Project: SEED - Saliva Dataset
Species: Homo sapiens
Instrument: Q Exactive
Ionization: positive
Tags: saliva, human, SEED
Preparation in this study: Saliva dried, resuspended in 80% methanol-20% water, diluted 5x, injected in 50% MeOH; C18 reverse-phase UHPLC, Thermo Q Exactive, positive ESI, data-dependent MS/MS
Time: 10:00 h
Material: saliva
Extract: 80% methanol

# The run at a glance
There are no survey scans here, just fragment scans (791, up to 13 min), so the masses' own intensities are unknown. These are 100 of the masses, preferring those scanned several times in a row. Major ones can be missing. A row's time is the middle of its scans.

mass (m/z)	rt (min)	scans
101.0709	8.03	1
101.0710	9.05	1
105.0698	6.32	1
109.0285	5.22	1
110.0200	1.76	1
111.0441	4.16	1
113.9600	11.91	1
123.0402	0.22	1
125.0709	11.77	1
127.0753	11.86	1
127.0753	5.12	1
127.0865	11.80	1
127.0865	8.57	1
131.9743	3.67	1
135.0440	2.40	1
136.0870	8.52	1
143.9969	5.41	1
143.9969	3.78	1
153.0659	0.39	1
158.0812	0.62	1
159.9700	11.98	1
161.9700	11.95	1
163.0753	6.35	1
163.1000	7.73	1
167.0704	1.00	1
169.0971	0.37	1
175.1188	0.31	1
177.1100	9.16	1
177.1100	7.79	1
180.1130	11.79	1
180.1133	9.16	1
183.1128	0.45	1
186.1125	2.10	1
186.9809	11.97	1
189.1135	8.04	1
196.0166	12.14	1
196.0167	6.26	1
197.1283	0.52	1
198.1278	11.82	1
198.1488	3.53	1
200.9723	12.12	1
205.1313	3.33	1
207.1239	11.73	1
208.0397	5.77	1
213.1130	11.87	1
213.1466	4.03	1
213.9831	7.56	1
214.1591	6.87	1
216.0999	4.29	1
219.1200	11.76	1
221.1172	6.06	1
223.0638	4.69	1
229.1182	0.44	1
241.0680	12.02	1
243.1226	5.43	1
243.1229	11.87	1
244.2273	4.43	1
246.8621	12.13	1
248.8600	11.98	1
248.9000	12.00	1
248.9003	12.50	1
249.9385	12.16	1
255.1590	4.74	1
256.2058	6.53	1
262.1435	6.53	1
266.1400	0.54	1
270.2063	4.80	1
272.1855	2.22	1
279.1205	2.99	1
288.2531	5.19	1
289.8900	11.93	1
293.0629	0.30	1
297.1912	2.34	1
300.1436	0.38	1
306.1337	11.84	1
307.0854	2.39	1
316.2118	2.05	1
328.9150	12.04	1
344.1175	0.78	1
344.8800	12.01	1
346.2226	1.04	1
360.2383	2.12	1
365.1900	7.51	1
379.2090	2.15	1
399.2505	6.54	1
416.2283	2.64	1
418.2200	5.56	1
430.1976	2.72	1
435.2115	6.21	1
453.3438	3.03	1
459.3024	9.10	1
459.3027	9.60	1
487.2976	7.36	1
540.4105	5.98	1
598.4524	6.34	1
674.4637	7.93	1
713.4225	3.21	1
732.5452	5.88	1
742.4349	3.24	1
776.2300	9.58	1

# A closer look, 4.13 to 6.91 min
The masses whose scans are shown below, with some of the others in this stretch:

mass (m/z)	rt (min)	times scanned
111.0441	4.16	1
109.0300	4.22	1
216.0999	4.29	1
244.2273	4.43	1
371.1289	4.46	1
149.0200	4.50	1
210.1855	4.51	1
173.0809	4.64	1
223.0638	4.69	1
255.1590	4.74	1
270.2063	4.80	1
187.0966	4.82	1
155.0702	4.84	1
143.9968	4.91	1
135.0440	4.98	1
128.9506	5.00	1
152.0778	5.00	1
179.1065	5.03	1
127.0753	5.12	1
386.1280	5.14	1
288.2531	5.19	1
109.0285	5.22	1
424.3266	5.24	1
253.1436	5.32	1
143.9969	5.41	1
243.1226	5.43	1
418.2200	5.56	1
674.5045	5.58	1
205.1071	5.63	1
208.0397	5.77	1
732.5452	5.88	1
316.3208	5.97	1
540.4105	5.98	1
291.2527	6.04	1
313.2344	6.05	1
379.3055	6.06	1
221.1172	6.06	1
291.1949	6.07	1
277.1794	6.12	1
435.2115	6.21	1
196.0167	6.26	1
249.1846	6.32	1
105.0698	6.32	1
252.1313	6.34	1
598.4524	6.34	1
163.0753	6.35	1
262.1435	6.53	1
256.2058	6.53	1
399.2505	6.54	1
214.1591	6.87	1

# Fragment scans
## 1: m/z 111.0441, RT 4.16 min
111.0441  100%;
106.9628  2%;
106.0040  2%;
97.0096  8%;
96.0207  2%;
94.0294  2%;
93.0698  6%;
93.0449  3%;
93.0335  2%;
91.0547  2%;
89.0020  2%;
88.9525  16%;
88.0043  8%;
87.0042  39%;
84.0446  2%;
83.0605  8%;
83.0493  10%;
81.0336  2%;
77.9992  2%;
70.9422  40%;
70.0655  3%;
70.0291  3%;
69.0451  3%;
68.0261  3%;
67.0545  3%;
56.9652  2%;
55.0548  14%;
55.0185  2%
Ion C6H7O2+, likely [M+H]+ of C6H6O2; structure open.

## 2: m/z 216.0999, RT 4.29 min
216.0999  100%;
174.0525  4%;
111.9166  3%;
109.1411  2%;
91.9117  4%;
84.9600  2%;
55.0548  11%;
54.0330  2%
Losses from the precursor: C3H6 to 174.0525. By mass alone: 55.0548 C4H7+. Formula: undetermined. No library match.

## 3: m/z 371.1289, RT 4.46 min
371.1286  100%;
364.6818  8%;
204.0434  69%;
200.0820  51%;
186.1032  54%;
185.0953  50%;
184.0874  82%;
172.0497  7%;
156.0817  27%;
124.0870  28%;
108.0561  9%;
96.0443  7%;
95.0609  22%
By mass alone: 124.0870 C6H10N3+, 96.0443 C5H6NO+, 95.0609 C5H7N2+. Formula: undetermined. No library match.

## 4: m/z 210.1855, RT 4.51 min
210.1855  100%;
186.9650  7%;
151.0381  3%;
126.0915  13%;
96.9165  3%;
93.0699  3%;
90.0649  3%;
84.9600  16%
Composition C13H24NO+; not identified further. A better scan would help confirm this.

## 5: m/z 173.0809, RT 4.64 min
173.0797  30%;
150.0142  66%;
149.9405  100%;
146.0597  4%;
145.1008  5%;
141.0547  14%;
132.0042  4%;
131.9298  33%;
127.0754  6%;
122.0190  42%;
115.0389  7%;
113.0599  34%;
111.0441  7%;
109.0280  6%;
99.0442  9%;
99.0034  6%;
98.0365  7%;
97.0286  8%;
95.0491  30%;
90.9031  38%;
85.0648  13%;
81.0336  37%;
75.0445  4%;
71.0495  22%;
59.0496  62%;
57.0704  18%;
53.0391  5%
Tentative composition C8H13O4+. Much of the strong signal is not assigned to this ion.

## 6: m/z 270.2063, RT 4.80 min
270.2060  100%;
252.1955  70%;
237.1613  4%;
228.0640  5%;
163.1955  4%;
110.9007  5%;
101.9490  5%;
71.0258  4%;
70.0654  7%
Tentative composition C15H28NO3+. (p = 0.88).
Assigned peaks:
  70.0654 C4H8N+
  252.1955 C15H26NO2+ (H2O lost)
  270.2060 C15H28NO3+ (precursor)

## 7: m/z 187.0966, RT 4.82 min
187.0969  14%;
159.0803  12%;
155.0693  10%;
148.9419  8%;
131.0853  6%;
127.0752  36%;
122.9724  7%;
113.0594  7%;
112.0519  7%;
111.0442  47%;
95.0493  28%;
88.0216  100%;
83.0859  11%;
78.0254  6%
Composition C9H15O4+; not identified further. This ion alone may not settle the call. (p = 0.95).
Assigned peaks:
  83.0859 C6H11+
  95.0493 C6H7O+ (C3H8O3 lost)
  111.0442 C6H7O2+ (C3H8O2 lost)
  113.0594 C6H9O2+ (C3H6O2 lost)
  127.0752 C7H11O2+ (C2H4O2 lost)
  187.0969 C9H15O4+ (precursor)

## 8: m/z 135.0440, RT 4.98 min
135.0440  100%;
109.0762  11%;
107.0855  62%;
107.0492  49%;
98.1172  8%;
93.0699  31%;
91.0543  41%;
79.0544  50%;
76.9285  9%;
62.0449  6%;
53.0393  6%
Composition C8H7O2+; not identified further. (p = 1.00).
Assigned peaks:
  53.0393 C4H5+ (C4H2O2 lost)
  79.0544 C6H7+ (C2O2 lost)
  91.0543 C7H7+ (CO2 lost)
  107.0492 C7H7O+ (CO lost)
  135.0440 C8H7O2+ (precursor)

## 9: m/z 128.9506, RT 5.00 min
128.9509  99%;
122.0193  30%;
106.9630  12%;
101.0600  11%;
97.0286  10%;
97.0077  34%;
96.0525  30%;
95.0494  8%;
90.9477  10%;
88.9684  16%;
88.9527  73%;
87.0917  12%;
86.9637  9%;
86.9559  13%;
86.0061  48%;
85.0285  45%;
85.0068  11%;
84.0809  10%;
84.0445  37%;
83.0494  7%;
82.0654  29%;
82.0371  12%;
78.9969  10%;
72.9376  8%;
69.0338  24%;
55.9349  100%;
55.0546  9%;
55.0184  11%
Likely inorganic or metal-containing ion. A better scan would help confirm this. (p = 0.78)

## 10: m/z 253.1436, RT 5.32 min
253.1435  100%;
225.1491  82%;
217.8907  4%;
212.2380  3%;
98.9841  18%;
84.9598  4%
Composition C14H21O4+; not identified further. A better scan would help confirm this. (p = 0.94).
Assigned peaks:
  225.1491 C13H21O3+ (CO lost)
  253.1435 C14H21O4+ (precursor)

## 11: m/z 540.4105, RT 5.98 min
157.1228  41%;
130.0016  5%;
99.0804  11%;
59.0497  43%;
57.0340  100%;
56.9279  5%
Ion C27H58NO9+, likely [M+NH4]+ of C27H54O9; structure open. (p = 0.85).
Assigned peaks:
  57.0340 C3H5O+
  59.0497 C3H7O+
  99.0804 C6H11O+
  157.1228 C9H17O2+
Ranked candidates for C27H54O9 [M+NH4]+:
  0.19 C=CCOCC(C)OCC(C)OCC(C)OCC(C)OCC(C)OCC(C)OCC(C)OCC(C)O (in silico)
  0.03 C=CCOC(C)COC(C)COC(C)COC(C)COC(C)COC(C)COC(C)COC(C)CO (in silico)
  0.78 none of these

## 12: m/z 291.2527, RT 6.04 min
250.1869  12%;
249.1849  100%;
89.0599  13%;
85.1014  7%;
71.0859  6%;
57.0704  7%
Composition C16H35O4+; not identified further. Much of the strong signal is not assigned to this ion.

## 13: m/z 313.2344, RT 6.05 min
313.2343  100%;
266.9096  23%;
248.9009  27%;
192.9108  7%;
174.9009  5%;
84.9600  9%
Composition C16H34NaO4+; not identified further. This ion alone may not settle the call.

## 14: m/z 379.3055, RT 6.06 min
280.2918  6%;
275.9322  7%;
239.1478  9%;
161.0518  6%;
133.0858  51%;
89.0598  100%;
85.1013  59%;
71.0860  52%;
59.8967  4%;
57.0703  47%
[M+H]+ of C20H42O6; a weak lead is 2-[2-[2-[2-(2-decoxyethoxy)ethoxy]ethoxy]ethoxy]ethanol, CCCCCCCCCCOCCOCCOCCOCCOCCO or something close to it. (p = 0.61).
Assigned peaks:
  57.0703 C4H9+
  71.0860 C5H11+
  85.1013 C6H13+
  89.0598 C4H9O2+
  133.0858 C6H13O3+

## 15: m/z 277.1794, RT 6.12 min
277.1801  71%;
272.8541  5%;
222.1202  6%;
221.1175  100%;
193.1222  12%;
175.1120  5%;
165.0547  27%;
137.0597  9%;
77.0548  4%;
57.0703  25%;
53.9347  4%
Ion C17H25O3+, likely [M+H]+ of C17H24O3; structure open. (p = 0.79).
Assigned peaks:
  57.0703 C4H9+
  137.0597 C8H9O2+
  165.0547 C9H9O3+
  175.1120 C12H15O+
  193.1222 C12H17O2+ (C5H8O lost)
  221.1175 C13H17O3+ (C4H8 lost)
  277.1801 C17H25O3+ (precursor)

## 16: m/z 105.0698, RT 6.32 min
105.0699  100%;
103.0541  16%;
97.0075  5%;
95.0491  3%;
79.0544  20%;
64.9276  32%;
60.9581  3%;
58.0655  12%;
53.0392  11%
Composition C8H9+; not identified further. A better scan would help confirm this.

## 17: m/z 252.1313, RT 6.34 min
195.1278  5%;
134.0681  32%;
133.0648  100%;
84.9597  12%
Tentative composition C14H19O4+. What was isolated is the M+1 isotope of that ion. (p = 0.62)

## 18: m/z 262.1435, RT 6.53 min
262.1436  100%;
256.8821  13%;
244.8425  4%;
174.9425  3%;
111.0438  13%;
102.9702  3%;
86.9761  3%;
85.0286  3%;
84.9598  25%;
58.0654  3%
By mass alone: 111.0438 C6H7O2+, 85.0286 C4H5O2+, 58.0654 C3H8N+. Formula: undetermined. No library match.

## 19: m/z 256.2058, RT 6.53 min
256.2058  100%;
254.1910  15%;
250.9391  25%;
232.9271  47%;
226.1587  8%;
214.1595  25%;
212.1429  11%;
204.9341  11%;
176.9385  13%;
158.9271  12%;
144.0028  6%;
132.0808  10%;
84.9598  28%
Tentative composition C18H26N+.

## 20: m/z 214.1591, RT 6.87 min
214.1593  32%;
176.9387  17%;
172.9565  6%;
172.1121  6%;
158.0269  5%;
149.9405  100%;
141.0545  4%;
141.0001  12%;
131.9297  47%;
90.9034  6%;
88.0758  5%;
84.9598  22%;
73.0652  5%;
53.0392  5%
Likely inorganic or metal-containing ion. (p = 0.80)

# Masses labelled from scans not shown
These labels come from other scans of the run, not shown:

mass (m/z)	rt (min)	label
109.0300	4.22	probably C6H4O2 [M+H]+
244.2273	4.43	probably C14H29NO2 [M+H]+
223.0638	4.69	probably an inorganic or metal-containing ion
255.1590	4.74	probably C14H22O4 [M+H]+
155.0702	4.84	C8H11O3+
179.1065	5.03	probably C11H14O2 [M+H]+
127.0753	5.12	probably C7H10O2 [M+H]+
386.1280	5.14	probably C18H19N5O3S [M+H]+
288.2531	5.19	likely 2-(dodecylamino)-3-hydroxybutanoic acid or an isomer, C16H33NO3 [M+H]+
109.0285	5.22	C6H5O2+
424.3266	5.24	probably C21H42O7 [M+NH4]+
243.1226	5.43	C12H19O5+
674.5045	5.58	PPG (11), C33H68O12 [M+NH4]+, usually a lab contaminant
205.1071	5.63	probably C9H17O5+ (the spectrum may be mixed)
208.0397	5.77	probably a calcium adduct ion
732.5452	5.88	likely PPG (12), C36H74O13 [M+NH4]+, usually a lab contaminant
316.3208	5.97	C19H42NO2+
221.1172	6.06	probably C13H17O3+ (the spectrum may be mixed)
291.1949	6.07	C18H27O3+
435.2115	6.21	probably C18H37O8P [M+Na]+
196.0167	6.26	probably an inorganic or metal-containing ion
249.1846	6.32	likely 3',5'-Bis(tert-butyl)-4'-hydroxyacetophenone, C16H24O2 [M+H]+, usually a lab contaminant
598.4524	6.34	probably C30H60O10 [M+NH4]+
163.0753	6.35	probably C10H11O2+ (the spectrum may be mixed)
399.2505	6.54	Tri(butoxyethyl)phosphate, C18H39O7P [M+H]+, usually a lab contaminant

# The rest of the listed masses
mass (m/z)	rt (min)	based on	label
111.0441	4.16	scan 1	probably C6H6O2 [M+H]+
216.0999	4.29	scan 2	not assigned
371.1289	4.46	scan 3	not assigned
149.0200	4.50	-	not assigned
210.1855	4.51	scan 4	probably C13H24NO+
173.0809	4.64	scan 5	tentatively C8H13O4+ (the spectrum may be mixed)
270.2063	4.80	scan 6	tentatively C15H28NO3+
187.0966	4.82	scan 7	probably C9H15O4+
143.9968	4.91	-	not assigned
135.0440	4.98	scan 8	C8H7O2+
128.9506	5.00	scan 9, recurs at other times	probably an inorganic or metal-containing ion (perhaps background, or a peak's tail)
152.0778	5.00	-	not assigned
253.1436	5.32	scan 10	probably C14H21O4+
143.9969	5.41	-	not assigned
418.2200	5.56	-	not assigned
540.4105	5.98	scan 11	probably C27H54O9 [M+NH4]+
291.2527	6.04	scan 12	probably C16H35O4+ (the spectrum may be mixed)
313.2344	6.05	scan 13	probably C16H34NaO4+
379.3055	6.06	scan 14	tentatively 2-[2-[2-[2-(2-decoxyethoxy)ethoxy]ethoxy]ethoxy]ethanol or an isomer, C20H42O6 [M+H]+, usually a lab contaminant
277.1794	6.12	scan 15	probably C17H24O3 [M+H]+
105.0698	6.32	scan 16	probably C8H9+
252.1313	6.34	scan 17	perhaps an isotope peak of C14H19O4+
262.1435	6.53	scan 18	not assigned
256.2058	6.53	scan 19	tentatively C18H26N+
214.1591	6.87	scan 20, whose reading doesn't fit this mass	not assigned